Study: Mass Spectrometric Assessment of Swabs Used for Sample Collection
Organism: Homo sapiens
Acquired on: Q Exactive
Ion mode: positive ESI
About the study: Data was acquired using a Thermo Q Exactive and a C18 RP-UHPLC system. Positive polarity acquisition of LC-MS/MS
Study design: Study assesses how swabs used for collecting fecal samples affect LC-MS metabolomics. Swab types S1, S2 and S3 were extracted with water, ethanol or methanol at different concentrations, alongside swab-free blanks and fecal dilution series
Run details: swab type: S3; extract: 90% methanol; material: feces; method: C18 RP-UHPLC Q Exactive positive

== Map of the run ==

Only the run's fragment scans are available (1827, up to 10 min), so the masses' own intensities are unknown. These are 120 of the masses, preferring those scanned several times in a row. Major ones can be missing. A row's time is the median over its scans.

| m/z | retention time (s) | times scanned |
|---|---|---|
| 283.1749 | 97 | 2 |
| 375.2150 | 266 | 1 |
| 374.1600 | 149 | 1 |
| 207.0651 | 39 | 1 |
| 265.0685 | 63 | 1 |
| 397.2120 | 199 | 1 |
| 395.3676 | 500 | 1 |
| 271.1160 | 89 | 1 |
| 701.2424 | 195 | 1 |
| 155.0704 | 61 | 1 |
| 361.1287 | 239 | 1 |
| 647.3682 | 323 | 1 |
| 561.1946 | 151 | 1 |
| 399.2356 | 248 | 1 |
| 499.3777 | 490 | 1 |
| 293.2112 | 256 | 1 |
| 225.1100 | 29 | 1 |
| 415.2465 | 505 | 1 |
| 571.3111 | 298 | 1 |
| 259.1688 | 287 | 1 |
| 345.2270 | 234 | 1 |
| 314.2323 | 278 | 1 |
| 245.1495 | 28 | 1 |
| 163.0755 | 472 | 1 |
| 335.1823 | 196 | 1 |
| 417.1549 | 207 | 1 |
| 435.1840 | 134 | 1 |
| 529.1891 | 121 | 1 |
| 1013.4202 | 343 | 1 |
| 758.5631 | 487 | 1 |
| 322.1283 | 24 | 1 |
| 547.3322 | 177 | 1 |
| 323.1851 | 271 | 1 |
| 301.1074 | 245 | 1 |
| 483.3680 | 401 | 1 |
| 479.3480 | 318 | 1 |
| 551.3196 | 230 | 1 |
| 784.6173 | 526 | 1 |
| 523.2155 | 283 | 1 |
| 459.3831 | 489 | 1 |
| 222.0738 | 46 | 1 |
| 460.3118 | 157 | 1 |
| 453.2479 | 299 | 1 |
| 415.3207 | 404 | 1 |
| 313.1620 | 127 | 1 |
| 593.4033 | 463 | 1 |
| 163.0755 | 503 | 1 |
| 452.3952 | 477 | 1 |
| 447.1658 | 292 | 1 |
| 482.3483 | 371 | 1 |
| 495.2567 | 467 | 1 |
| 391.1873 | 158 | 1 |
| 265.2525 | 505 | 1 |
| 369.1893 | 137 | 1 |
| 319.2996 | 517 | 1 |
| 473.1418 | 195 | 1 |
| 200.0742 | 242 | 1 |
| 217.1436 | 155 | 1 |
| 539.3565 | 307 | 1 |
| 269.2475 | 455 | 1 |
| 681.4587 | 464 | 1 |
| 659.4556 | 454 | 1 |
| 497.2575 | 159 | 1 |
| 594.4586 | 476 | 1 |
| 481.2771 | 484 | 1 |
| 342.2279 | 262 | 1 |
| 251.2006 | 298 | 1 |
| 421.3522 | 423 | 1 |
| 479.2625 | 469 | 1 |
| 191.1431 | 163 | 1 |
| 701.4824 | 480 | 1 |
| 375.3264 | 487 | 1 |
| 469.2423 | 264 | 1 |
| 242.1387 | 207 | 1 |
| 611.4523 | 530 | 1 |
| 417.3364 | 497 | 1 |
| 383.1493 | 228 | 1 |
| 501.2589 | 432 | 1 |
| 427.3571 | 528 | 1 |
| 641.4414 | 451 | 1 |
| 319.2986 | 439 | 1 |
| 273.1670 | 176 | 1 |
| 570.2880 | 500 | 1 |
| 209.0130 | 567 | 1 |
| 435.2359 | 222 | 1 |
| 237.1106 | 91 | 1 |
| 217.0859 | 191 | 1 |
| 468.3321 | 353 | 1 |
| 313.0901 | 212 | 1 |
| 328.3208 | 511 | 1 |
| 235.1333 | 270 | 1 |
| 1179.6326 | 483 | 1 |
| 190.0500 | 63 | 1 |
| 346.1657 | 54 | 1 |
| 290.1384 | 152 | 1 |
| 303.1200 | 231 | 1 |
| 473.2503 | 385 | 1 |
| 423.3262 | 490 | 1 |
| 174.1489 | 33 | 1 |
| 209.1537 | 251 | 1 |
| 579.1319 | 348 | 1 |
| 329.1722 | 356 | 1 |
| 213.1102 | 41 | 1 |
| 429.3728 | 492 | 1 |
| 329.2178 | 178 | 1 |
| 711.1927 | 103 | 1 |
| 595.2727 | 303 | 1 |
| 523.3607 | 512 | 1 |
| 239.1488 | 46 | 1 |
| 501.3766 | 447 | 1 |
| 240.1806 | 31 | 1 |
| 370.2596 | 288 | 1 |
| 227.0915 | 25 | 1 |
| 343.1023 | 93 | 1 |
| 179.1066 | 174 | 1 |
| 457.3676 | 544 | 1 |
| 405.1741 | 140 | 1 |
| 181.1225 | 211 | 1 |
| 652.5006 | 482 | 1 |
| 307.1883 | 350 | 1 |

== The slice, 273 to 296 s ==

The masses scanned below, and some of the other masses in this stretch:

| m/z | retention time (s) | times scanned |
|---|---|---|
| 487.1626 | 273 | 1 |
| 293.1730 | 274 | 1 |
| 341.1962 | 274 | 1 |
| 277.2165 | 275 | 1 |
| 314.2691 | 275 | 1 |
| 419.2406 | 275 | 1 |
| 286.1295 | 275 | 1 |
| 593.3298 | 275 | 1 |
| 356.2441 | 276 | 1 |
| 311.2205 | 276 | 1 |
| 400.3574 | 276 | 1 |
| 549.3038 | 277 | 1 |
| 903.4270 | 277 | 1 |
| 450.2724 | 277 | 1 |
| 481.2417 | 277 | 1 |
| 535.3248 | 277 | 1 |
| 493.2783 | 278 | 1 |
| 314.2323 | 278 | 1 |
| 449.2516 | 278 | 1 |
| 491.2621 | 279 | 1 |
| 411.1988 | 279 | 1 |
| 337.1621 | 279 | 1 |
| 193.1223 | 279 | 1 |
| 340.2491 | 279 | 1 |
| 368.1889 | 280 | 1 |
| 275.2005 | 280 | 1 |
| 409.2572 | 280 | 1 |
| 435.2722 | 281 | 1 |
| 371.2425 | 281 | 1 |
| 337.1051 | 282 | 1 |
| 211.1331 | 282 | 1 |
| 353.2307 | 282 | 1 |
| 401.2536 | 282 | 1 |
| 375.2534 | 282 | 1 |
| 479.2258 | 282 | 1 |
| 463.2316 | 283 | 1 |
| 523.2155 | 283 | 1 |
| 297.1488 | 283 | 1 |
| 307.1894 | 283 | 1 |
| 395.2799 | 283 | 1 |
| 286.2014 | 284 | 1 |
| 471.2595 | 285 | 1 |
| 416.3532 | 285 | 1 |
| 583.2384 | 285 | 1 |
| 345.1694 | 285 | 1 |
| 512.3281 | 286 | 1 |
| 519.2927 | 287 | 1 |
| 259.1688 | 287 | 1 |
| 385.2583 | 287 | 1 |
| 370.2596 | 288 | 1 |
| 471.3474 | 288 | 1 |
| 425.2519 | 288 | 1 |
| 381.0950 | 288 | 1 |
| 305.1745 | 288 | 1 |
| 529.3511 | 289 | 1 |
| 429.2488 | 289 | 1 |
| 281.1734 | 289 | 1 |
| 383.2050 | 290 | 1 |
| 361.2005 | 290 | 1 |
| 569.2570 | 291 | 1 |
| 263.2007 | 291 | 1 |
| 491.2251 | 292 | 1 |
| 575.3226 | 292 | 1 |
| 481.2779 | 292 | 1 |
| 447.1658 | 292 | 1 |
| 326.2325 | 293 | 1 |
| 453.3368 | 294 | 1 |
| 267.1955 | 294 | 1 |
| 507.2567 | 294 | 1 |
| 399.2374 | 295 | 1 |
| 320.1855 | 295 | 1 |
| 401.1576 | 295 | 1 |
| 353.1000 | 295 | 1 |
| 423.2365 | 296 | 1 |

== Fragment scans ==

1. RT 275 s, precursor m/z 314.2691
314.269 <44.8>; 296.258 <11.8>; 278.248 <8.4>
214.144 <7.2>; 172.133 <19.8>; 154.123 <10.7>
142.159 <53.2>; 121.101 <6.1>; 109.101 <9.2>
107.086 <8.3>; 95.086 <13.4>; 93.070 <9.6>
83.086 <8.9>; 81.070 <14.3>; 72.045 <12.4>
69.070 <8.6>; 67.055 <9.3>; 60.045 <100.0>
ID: Composition C18H36NO3+; not identified further.
Annotated peaks:
- m/z 60.045 C2H6NO+
- m/z 67.055 C5H7+
- m/z 69.070 C5H9+
- m/z 72.045 C3H6NO+
- m/z 81.070 C6H9+
- m/z 83.086 C6H11+
- m/z 93.070 C7H9+
- m/z 95.086 C7H11+
- m/z 107.086 C8H11+
- m/z 109.101 C8H13+
- m/z 142.159 C9H20N+
- m/z 154.123 C9H16NO+
- m/z 172.133 C9H18NO2+
- m/z 214.144 C11H20NO3+
- m/z 278.248 C18H32NO+ loss of 2 H2O
- m/z 296.258 C18H34NO2+ loss of H2O
- m/z 314.269 C18H36NO3+ precursor

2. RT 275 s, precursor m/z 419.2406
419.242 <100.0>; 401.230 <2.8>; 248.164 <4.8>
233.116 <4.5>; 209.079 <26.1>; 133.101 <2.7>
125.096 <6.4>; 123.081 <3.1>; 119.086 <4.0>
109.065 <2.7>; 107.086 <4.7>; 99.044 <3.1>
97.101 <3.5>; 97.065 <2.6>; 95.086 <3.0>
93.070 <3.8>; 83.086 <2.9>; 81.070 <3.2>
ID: Ion C22H36NaO6+, likely [M+Na]+ of C22H36O6; structure open.
Annotated peaks:
- m/z 81.070 C6H9+
- m/z 83.086 C6H11+
- m/z 93.070 C7H9+
- m/z 95.086 C7H11+
- m/z 97.065 C6H9O+
- m/z 97.101 C7H13+
- m/z 99.044 C5H7O2+
- m/z 107.086 C8H11+
- m/z 109.065 C7H9O+
- m/z 119.086 C9H11+
- m/z 123.081 C8H11O+
- m/z 209.079 C9H14NaO4+
- m/z 233.116 C12H18NaO3+
- m/z 401.230 C22H34NaO5+ loss of H2O
- m/z 419.242 C22H36NaO6+ precursor

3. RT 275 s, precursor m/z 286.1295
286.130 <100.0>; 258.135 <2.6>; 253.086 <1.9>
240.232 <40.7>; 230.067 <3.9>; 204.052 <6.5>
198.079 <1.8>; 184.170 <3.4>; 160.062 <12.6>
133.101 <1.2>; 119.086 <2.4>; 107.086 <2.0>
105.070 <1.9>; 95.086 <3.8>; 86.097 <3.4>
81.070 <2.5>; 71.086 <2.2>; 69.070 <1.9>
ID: Small ions: 160.062 C7H6N5+, 119.086 C9H11+, 95.086 C7H11+, 86.097 C5H12N+, 81.070 C6H9+, 71.086 C5H11+.

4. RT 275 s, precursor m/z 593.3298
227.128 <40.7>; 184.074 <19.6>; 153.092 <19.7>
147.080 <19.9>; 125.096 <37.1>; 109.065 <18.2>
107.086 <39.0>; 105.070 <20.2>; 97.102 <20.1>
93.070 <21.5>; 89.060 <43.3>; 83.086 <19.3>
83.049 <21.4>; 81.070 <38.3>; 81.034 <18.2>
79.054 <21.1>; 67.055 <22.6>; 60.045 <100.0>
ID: Small ions: 109.065 C7H9O+, 107.086 C8H11+, 105.070 C8H9+, 97.102 C7H13+, 93.070 C7H9+, 89.060 C4H9O2+, 83.086 C6H11+, 83.049 C5H7O+, 81.070 C6H9+, 81.034 C5H5O+, 79.054 C6H7+, 67.055 C5H7+, 60.045 C2H6NO+.

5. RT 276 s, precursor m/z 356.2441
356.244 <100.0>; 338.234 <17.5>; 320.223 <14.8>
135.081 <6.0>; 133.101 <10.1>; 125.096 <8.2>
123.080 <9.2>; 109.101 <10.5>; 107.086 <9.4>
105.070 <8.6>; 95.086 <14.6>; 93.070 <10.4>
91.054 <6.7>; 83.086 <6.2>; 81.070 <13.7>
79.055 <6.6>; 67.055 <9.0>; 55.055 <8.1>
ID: Tentative composition C19H34NO5+.
Annotated peaks:
- m/z 55.055 C4H7+
- m/z 67.055 C5H7+
- m/z 79.055 C6H7+
- m/z 81.070 C6H9+
- m/z 83.086 C6H11+
- m/z 91.054 C7H7+
- m/z 93.070 C7H9+
- m/z 95.086 C7H11+
- m/z 105.070 C8H9+
- m/z 107.086 C8H11+
- m/z 109.101 C8H13+
- m/z 123.080 C8H11O+
- m/z 135.081 C9H11O+
- m/z 320.223 C19H30NO3+ loss of 2 H2O
- m/z 338.234 C19H32NO4+ loss of H2O
- m/z 356.244 C19H34NO5+ precursor

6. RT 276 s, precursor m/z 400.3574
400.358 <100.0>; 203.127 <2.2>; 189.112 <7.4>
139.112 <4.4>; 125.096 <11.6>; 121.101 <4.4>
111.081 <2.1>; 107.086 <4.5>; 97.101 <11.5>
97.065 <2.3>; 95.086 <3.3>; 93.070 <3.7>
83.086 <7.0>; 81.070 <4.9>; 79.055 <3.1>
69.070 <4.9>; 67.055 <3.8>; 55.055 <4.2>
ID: Small ions: 139.112 C9H15O+, 111.081 C7H11O+, 107.086 C8H11+, 97.101 C7H13+, 97.065 C6H9O+, 95.086 C7H11+, 93.070 C7H9+, 83.086 C6H11+, 81.070 C6H9+, 79.055 C6H7+, 69.070 C5H9+, 67.055 C5H7+, 55.055 C4H7+.

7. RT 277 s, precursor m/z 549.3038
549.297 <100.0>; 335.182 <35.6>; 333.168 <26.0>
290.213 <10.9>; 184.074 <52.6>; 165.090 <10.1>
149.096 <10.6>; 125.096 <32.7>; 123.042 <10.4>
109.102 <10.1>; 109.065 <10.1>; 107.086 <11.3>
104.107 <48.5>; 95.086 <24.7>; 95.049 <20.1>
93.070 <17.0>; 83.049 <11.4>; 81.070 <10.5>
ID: Small ions: 149.096 C10H13O+, 109.102 C8H13+, 109.065 C7H9O+, 107.086 C8H11+, 104.107 C5H14NO+, 95.086 C7H11+, 95.049 C6H7O+, 93.070 C7H9+, 83.049 C5H7O+, 81.070 C6H9+.

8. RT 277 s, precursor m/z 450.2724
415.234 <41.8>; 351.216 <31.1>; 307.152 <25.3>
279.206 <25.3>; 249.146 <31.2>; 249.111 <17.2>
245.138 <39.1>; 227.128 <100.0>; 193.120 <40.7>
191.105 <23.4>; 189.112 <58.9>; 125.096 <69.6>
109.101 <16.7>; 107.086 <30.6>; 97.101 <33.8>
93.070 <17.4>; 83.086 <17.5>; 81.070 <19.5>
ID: Small ions: 109.101 C8H13+, 107.086 C8H11+, 97.101 C7H13+, 93.070 C7H9+, 83.086 C6H11+, 81.070 C6H9+.

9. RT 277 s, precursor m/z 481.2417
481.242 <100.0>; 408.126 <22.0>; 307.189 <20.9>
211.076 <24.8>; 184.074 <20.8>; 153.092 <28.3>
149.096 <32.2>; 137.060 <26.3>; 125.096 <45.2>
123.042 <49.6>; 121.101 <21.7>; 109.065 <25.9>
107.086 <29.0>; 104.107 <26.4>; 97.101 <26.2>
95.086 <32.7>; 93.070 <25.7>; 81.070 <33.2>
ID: Small ions: 153.092 C9H13O2+, 149.096 C10H13O+, 109.065 C7H9O+, 107.086 C8H11+, 104.107 C5H14NO+, 97.101 C7H13+, 95.086 C7H11+, 93.070 C7H9+, 81.070 C6H9+.

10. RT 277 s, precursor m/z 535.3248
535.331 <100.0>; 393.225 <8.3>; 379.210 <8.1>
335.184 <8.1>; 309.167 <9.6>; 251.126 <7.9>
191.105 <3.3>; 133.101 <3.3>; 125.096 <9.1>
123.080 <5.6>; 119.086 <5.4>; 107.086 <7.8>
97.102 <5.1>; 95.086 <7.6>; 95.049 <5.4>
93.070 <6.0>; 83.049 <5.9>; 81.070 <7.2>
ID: Small ions: 123.080 C8H11O+, 119.086 C9H11+, 107.086 C8H11+, 97.102 C7H13+, 95.086 C7H11+, 95.049 C6H7O+, 93.070 C7H9+, 83.049 C5H7O+, 81.070 C6H9+. Ranked ion formulas (unconfirmed): C28H48NaO8+, score 0.14.

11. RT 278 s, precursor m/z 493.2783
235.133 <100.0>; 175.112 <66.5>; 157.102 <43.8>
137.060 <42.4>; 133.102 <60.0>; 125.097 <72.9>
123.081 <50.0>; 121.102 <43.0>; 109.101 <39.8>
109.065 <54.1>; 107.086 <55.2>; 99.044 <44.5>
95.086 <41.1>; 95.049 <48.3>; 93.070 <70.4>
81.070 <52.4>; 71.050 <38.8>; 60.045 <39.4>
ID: Small ions: 157.102 C12H13+, 123.081 C8H11O+, 109.101 C8H13+, 109.065 C7H9O+, 107.086 C8H11+, 99.044 C5H7O2+, 95.086 C7H11+, 95.049 C6H7O+, 93.070 C7H9+, 81.070 C6H9+, 71.050 C4H7O+, 60.045 C2H6NO+.

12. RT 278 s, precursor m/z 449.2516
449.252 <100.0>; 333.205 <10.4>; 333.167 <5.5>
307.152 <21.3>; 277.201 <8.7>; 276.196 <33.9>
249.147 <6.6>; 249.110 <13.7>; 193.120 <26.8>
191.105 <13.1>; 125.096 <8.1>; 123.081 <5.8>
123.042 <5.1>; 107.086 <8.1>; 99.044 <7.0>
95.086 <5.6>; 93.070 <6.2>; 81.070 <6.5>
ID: Tentative composition C23H38NaO7+. A better scan would help confirm this.
Annotated peaks:
- m/z 81.070 C6H9+
- m/z 93.070 C7H9+
- m/z 95.086 C7H11+
- m/z 99.044 C5H7O2+
- m/z 107.086 C8H11+
- m/z 123.042 C5H8NaO2+
- m/z 123.081 C8H11O+
- m/z 191.105 C10H16NaO2+
- m/z 193.120 C10H18NaO2+
- m/z 249.110 C12H18NaO4+
- m/z 249.147 C13H22NaO3+
- m/z 307.152 C15H24NaO5+
- m/z 333.167 C17H26NaO5+
- m/z 449.252 C23H38NaO7+ precursor

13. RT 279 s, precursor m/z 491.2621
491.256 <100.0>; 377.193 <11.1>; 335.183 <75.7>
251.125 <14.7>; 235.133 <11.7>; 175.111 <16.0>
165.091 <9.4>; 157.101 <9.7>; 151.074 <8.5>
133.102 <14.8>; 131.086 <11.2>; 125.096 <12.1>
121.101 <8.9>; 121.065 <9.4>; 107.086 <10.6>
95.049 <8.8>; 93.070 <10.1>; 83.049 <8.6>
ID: Small ions: 157.101 C12H13+, 131.086 C10H11+, 121.065 C8H9O+, 107.086 C8H11+, 95.049 C6H7O+, 93.070 C7H9+, 83.049 C5H7O+. Ranked ion formulas (unconfirmed): C25H40NaO8+, score 0.10.

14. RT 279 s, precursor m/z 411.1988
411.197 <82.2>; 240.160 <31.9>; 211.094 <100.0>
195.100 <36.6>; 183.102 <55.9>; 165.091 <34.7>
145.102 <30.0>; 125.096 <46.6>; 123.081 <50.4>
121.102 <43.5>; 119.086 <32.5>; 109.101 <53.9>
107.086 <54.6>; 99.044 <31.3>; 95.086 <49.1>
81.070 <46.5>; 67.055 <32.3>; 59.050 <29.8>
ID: Tentative composition C19H32NaO8+. This spectrum alone may not be enough to confirm it.
Annotated peaks:
- m/z 59.050 C3H7O+
- m/z 67.055 C5H7+
- m/z 81.070 C6H9+
- m/z 95.086 C7H11+
- m/z 99.044 C5H7O2+
- m/z 107.086 C8H11+
- m/z 109.101 C8H13+
- m/z 119.086 C9H11+
- m/z 123.081 C8H11O+
- m/z 145.102 C11H13+
- m/z 165.091 C10H13O2+
- m/z 183.102 C10H15O3+
- m/z 195.100 C9H16NaO3+
- m/z 211.094 C9H16NaO4+
- m/z 411.197 C19H32NaO8+ precursor

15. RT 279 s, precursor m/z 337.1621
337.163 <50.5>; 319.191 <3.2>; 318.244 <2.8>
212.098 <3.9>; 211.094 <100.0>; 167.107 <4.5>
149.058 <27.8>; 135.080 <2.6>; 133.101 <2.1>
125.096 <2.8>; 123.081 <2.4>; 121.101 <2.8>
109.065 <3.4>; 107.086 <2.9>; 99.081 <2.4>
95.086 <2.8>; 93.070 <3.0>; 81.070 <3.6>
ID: Ion C16H26NaO6+, likely [M+Na]+ of C16H26O6; structure open.
Annotated peaks:
- m/z 149.058 C7H10NaO2+
- m/z 167.107 C10H15O2+
- m/z 211.094 C9H16NaO4+
- m/z 337.163 C16H26NaO6+ precursor

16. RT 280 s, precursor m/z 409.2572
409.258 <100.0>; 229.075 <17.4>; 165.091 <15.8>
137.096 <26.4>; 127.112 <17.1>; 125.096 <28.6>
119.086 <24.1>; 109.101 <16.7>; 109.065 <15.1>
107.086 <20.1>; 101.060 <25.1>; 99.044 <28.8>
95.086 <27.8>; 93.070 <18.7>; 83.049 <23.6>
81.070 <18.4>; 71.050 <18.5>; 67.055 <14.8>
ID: Tentative composition C23H37O6+. This spectrum alone may not be enough to confirm it.
Annotated peaks:
- m/z 67.055 C5H7+
- m/z 71.050 C4H7O+
- m/z 81.070 C6H9+
- m/z 83.049 C5H7O+
- m/z 93.070 C7H9+
- m/z 95.086 C7H11+
- m/z 99.044 C5H7O2+
- m/z 101.060 C5H9O2+
- m/z 107.086 C8H11+
- m/z 109.065 C7H9O+
- m/z 109.101 C8H13+
- m/z 119.086 C9H11+
- m/z 127.112 C8H15O+
- m/z 137.096 C9H13O+
- m/z 165.091 C10H13O2+
- m/z 409.258 C23H37O6+ precursor

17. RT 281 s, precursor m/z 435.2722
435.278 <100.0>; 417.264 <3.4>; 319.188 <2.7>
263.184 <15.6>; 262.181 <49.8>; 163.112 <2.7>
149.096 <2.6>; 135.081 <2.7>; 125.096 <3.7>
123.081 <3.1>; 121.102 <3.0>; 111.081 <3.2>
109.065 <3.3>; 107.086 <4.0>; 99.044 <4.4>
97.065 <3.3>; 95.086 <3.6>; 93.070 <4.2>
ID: Small ions: 163.112 C11H15O+, 149.096 C10H13O+, 135.081 C9H11O+, 123.081 C8H11O+, 111.081 C7H11O+, 109.065 C7H9O+, 107.086 C8H11+, 99.044 C5H7O2+, 97.065 C6H9O+, 95.086 C7H11+, 93.070 C7H9+.

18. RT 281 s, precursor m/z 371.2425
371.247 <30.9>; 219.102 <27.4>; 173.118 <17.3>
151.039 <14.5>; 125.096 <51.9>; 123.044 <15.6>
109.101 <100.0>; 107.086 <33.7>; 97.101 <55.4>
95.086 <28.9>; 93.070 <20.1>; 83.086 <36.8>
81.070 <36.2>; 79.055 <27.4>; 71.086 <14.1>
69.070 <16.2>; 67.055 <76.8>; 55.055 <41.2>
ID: Ion C20H35O6+, likely [M+H]+ of C20H34O6; structure open.
Annotated peaks:
- m/z 55.055 C4H7+
- m/z 67.055 C5H7+
- m/z 69.070 C5H9+
- m/z 71.086 C5H11+
- m/z 79.055 C6H7+
- m/z 81.070 C6H9+
- m/z 83.086 C6H11+
- m/z 93.070 C7H9+
- m/z 95.086 C7H11+
- m/z 97.101 C7H13+
- m/z 107.086 C8H11+
- m/z 109.101 C8H13+
- m/z 123.044 C7H7O2+
- m/z 151.039 C8H7O3+
- m/z 173.118 C9H17O3+
- m/z 371.247 C20H35O6+ precursor

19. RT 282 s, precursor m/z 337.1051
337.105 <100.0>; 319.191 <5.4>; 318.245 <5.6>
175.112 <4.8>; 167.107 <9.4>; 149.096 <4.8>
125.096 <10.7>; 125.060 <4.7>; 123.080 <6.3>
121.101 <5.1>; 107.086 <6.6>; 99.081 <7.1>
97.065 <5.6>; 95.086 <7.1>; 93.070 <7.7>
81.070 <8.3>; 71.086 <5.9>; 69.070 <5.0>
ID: Tentative composition C18H18NaO5+. A better scan would help confirm this.
Annotated peaks:
- m/z 69.070 C5H9+
- m/z 71.086 C5H11+
- m/z 81.070 C6H9+
- m/z 93.070 C7H9+
- m/z 95.086 C7H11+
- m/z 97.065 C6H9O+
- m/z 99.081 C6H11O+
- m/z 107.086 C8H11+
- m/z 123.080 C8H11O+
- m/z 125.060 C7H9O2+
- m/z 149.096 C10H13O+
- m/z 167.107 C10H15O2+
- m/z 175.112 C12H15O+
- m/z 337.105 C18H18NaO5+ precursor

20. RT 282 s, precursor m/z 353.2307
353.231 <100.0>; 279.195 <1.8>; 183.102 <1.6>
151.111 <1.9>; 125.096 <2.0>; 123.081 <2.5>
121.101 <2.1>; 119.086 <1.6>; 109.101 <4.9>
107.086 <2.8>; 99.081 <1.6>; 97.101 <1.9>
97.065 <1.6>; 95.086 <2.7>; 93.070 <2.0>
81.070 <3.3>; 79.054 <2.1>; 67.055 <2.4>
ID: Composition C20H33O5+; not identified further.
Annotated peaks:
- m/z 67.055 C5H7+
- m/z 79.054 C6H7+
- m/z 81.070 C6H9+
- m/z 93.070 C7H9+
- m/z 95.086 C7H11+
- m/z 97.065 C6H9O+
- m/z 97.101 C7H13+
- m/z 99.081 C6H11O+
- m/z 107.086 C8H11+
- m/z 109.101 C8H13+
- m/z 119.086 C9H11+
- m/z 123.081 C8H11O+
- m/z 151.111 C10H15O+
- m/z 183.102 C10H15O3+
- m/z 279.195 C17H27O3+ loss of C3H6O2
- m/z 353.231 C20H33O5+ precursor

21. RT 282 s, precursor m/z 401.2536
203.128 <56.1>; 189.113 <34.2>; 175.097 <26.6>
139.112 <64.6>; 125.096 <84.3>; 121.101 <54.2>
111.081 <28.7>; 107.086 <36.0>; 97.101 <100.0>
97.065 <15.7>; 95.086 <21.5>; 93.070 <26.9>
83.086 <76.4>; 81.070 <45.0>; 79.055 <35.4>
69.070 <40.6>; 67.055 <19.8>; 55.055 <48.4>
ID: Ion C21H37O7+, likely [M+H]+ of C21H36O7; structure open.
Annotated peaks:
- m/z 55.055 C4H7+
- m/z 67.055 C5H7+
- m/z 69.070 C5H9+
- m/z 79.055 C6H7+
- m/z 81.070 C6H9+
- m/z 83.086 C6H11+
- m/z 93.070 C7H9+
- m/z 95.086 C7H11+
- m/z 97.065 C6H9O+
- m/z 97.101 C7H13+
- m/z 107.086 C8H11+
- m/z 111.081 C7H11O+
- m/z 139.112 C9H15O+
- m/z 175.097 C8H15O4+
- m/z 189.113 C9H17O4+
- m/z 203.128 C10H19O4+
Structure candidates for C21H36O7 [M+H]+, most likely first:
- Bonactin, CCC(O)CC1CCC(C(C)C(=O)OC(C)CC2CCC(C(C)C(=O)O)O2)O1 10%
- none of these 90%

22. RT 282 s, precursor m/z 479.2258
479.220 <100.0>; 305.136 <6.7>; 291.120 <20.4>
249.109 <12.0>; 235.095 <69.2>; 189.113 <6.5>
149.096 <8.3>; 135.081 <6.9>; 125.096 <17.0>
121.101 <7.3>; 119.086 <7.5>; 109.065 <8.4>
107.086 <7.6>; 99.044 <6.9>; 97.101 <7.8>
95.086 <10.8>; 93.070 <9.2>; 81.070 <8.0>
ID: Small ions: 149.096 C10H13O+, 135.081 C9H11O+, 119.086 C9H11+, 109.065 C7H9O+, 107.086 C8H11+, 99.044 C5H7O2+, 97.101 C7H13+, 95.086 C7H11+, 93.070 C7H9+, 81.070 C6H9+.

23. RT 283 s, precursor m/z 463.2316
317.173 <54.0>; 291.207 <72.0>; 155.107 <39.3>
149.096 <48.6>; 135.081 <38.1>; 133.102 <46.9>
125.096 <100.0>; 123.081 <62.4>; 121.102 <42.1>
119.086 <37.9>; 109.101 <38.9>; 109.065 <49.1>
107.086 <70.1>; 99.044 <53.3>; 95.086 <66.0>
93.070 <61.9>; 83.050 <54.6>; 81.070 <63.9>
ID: Precursor loses C6H10O4 to 317.173. Small ions: 155.107 C9H15O2+, 149.096 C10H13O+, 135.081 C9H11O+, 123.081 C8H11O+, 119.086 C9H11+, 109.101 C8H13+, 109.065 C7H9O+, 107.086 C8H11+, 99.044 C5H7O2+, 95.086 C7H11+, 93.070 C7H9+, 83.050 C5H7O+, 81.070 C6H9+.

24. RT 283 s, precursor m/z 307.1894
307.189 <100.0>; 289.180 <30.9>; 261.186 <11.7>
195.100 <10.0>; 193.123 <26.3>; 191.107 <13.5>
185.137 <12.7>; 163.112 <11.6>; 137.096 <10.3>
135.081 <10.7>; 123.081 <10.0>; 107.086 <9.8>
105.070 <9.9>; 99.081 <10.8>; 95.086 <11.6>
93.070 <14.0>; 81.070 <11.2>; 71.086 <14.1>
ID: Composition C18H27O4+; not identified further.
Annotated peaks:
- m/z 71.086 C5H11+
- m/z 81.070 C6H9+
- m/z 93.070 C7H9+
- m/z 95.086 C7H11+
- m/z 99.081 C6H11O+
- m/z 105.070 C8H9+
- m/z 107.086 C8H11+
- m/z 123.081 C8H11O+
- m/z 135.081 C9H11O+
- m/z 137.096 C9H13O+
- m/z 163.112 C11H15O+
- m/z 191.107 C12H15O2+
- m/z 193.123 C12H17O2+
- m/z 261.186 C17H25O2+ loss of CH2O2
- m/z 289.180 C18H25O3+ loss of H2O
- m/z 307.189 C18H27O4+ precursor

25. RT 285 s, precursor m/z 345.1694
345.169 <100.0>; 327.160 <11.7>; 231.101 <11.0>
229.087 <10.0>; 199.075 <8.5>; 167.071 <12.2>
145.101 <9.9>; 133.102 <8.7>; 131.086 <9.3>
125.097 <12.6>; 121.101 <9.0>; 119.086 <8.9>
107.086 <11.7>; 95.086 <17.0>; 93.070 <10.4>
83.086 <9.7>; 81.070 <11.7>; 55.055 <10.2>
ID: Composition C20H25O5+; not identified further.
Annotated peaks:
- m/z 55.055 C4H7+
- m/z 81.070 C6H9+
- m/z 83.086 C6H11+
- m/z 93.070 C7H9+
- m/z 95.086 C7H11+
- m/z 107.086 C8H11+
- m/z 119.086 C9H11+
- m/z 131.086 C10H11+
- m/z 145.101 C11H13+
- m/z 167.071 C9H11O3+
- m/z 199.075 C13H11O2+
- m/z 229.087 C14H13O3+
- m/z 231.101 C14H15O3+
- m/z 327.160 C20H23O4+ loss of H2O
- m/z 345.169 C20H25O5+ precursor

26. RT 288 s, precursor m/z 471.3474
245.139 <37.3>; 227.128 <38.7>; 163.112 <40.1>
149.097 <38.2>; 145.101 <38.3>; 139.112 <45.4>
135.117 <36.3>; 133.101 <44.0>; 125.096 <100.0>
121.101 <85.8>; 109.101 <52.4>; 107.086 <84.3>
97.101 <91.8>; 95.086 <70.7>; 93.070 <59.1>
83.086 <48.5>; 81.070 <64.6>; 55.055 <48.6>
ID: Ion C30H47O4+, likely [M+H]+ of C30H46O4; structure open.
Annotated peaks:
- m/z 55.055 C4H7+
- m/z 81.070 C6H9+
- m/z 83.086 C6H11+
- m/z 93.070 C7H9+
- m/z 95.086 C7H11+
- m/z 97.101 C7H13+
- m/z 107.086 C8H11+
- m/z 109.101 C8H13+
- m/z 135.117 C10H15+
- m/z 139.112 C9H15O+
- m/z 145.101 C11H13+
- m/z 149.097 C10H13O+
- m/z 163.112 C11H15O+
- m/z 227.128 C12H19O4+

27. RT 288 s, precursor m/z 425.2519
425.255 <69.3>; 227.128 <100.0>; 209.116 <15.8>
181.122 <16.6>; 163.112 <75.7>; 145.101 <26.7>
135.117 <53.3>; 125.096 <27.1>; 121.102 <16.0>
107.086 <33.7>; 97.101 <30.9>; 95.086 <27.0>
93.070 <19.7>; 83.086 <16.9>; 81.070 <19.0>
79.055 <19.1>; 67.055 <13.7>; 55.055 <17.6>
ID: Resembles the [M+H-H2O]+ spectrum of 2-[5-[2-[2-[5-(2-oxopropyl)oxolan-2-yl]propanoyloxy]butyl]oxolan-2-yl]propanoic acid (CCC(CC1CCC(C(C)C(=O)O)O1)OC(=O)C(C)C1CCC(CC(C)=O)O1, m/z 381.2272); the precursor differs by +C2H4O. That gives C23H37O7+. The formula is firmer than the structure.
Annotated peaks:
- m/z 55.055 C4H7+
- m/z 67.055 C5H7+
- m/z 79.055 C6H7+
- m/z 81.070 C6H9+
- m/z 93.070 C7H9+
- m/z 95.086 C7H11+
- m/z 97.101 C7H13+
- m/z 107.086 C8H11+
- m/z 135.117 C10H15+
- m/z 145.101 C11H13+
- m/z 163.112 C11H15O+
- m/z 181.122 C11H17O2+
- m/z 227.128 C12H19O4+
- m/z 425.255 C23H37O7+ precursor

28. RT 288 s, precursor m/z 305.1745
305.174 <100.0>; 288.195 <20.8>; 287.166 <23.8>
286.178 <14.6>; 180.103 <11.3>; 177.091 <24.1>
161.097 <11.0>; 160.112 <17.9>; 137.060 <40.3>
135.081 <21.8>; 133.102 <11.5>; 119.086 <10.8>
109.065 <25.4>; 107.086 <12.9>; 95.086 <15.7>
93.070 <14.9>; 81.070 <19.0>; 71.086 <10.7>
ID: Tentative composition C18H25O4+.
Annotated peaks:
- m/z 71.086 C5H11+
- m/z 81.070 C6H9+
- m/z 93.070 C7H9+
- m/z 95.086 C7H11+
- m/z 107.086 C8H11+
- m/z 109.065 C7H9O+
- m/z 119.086 C9H11+
- m/z 135.081 C9H11O+
- m/z 137.060 C8H9O2+
- m/z 161.097 C11H13O+
- m/z 177.091 C11H13O2+
- m/z 287.166 C18H23O3+ loss of H2O
- m/z 305.174 C18H25O4+ precursor

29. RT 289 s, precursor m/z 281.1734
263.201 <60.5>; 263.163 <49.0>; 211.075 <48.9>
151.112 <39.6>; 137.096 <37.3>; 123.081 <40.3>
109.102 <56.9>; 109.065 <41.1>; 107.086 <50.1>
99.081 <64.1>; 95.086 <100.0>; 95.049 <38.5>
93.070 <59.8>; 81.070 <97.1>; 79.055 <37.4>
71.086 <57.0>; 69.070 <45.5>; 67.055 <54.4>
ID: Precursor loses H2O to 263.163. Ranked ion formulas (unconfirmed): C16H25O4+, score 0.56. Assuming C16H25O4+: assigned product ions: 151.112 C10H15O+, 137.096 C9H13O+, 123.081 C8H11O+, 109.102 C8H13+, 109.065 C7H9O+, 107.086 C8H11+, 99.081 C6H11O+, 95.086 C7H11+, 95.049 C6H7O+, 93.070 C7H9+, 81.070 C6H9+, 79.055 C6H7+, 71.086 C5H11+, 69.070 C5H9+, 67.055 C5H7+.

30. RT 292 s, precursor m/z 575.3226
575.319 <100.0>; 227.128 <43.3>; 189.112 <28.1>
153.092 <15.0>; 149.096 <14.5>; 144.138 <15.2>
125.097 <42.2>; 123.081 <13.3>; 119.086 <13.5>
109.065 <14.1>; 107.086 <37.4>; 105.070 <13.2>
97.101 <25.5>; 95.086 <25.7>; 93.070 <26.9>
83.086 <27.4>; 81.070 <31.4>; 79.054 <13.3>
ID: Small ions: 153.092 C9H13O2+, 149.096 C10H13O+, 144.138 C8H18NO+, 123.081 C8H11O+, 119.086 C9H11+, 109.065 C7H9O+, 107.086 C8H11+, 105.070 C8H9+, 97.101 C7H13+, 95.086 C7H11+, 93.070 C7H9+, 83.086 C6H11+, 81.070 C6H9+, 79.054 C6H7+.

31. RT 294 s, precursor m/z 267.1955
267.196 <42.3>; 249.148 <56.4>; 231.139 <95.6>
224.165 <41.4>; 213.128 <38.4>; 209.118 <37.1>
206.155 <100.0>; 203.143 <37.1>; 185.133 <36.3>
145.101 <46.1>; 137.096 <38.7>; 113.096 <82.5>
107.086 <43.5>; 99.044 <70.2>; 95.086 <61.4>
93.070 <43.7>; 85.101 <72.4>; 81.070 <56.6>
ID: Composition C16H27O3+; not identified further.
Annotated peaks:
- m/z 81.070 C6H9+
- m/z 85.101 C6H13+
- m/z 93.070 C7H9+
- m/z 95.086 C7H11+
- m/z 99.044 C5H7O2+
- m/z 107.086 C8H11+
- m/z 113.096 C7H13O+
- m/z 137.096 C9H13O+
- m/z 145.101 C11H13+
- m/z 185.133 C14H17+
- m/z 203.143 C14H19O+
- m/z 209.118 C12H17O3+ loss of C4H10
- m/z 267.196 C16H27O3+ precursor

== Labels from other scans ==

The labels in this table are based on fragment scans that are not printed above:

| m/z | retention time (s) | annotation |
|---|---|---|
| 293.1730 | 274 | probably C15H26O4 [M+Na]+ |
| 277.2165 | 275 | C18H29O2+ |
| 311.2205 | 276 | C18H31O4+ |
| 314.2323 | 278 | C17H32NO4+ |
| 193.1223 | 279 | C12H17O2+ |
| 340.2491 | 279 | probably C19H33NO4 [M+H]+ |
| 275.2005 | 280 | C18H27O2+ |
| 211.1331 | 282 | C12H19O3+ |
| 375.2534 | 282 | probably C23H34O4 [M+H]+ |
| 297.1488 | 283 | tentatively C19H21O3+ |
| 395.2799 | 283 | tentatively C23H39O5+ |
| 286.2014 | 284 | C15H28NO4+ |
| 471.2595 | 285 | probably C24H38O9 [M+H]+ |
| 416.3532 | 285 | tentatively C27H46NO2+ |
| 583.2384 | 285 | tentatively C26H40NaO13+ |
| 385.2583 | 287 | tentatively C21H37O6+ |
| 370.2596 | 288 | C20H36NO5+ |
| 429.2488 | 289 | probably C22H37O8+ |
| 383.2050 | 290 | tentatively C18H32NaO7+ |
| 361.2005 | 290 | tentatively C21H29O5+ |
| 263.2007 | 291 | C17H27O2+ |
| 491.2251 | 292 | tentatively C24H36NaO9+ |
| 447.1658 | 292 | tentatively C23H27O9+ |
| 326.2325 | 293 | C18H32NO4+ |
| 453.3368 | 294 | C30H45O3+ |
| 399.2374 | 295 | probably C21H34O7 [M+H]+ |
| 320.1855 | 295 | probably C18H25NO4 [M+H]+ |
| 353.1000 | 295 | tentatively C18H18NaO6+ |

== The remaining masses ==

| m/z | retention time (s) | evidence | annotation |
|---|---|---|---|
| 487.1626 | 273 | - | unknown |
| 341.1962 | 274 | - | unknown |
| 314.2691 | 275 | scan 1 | C18H36NO3+ |
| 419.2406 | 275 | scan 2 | probably C22H36O6 [M+Na]+ |
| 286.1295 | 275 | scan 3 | unknown |
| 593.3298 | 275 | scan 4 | unknown |
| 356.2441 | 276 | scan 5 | tentatively C19H34NO5+ |
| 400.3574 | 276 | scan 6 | unknown |
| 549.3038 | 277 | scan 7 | unknown |
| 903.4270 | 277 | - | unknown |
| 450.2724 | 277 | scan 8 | unknown |
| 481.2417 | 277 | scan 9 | unknown |
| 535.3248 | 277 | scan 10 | unknown |
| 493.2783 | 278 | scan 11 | unknown |
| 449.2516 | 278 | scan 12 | tentatively C23H38NaO7+ |
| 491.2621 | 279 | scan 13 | unknown |
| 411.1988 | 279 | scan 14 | tentatively C19H32NaO8+ |
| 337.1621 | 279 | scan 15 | probably C16H26O6 [M+Na]+ |
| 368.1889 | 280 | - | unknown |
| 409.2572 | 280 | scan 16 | tentatively C23H37O6+ |
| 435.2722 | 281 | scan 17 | unknown |
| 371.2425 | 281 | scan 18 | probably C20H34O6 [M+H]+ |
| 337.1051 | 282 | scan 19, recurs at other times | tentatively C18H18NaO5+ (perhaps background, or a peak's tail) |
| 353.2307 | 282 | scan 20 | C20H33O5+ |
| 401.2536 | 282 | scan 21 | probably C21H36O7 [M+H]+ |
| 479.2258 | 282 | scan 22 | unknown |
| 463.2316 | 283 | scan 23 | unknown |
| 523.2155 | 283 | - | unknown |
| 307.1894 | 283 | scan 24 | C18H27O4+ |
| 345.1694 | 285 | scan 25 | C20H25O5+ |
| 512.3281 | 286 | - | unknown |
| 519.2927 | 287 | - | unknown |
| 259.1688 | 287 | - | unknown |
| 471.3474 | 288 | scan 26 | probably C30H46O4 [M+H]+ |
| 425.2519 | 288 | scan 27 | C23H37O7+ |
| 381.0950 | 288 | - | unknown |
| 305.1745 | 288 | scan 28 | tentatively C18H25O4+ |
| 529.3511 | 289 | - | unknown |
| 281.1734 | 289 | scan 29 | unknown |
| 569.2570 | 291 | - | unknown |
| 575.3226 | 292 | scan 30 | unknown |
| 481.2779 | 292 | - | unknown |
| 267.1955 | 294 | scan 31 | C16H27O3+ |
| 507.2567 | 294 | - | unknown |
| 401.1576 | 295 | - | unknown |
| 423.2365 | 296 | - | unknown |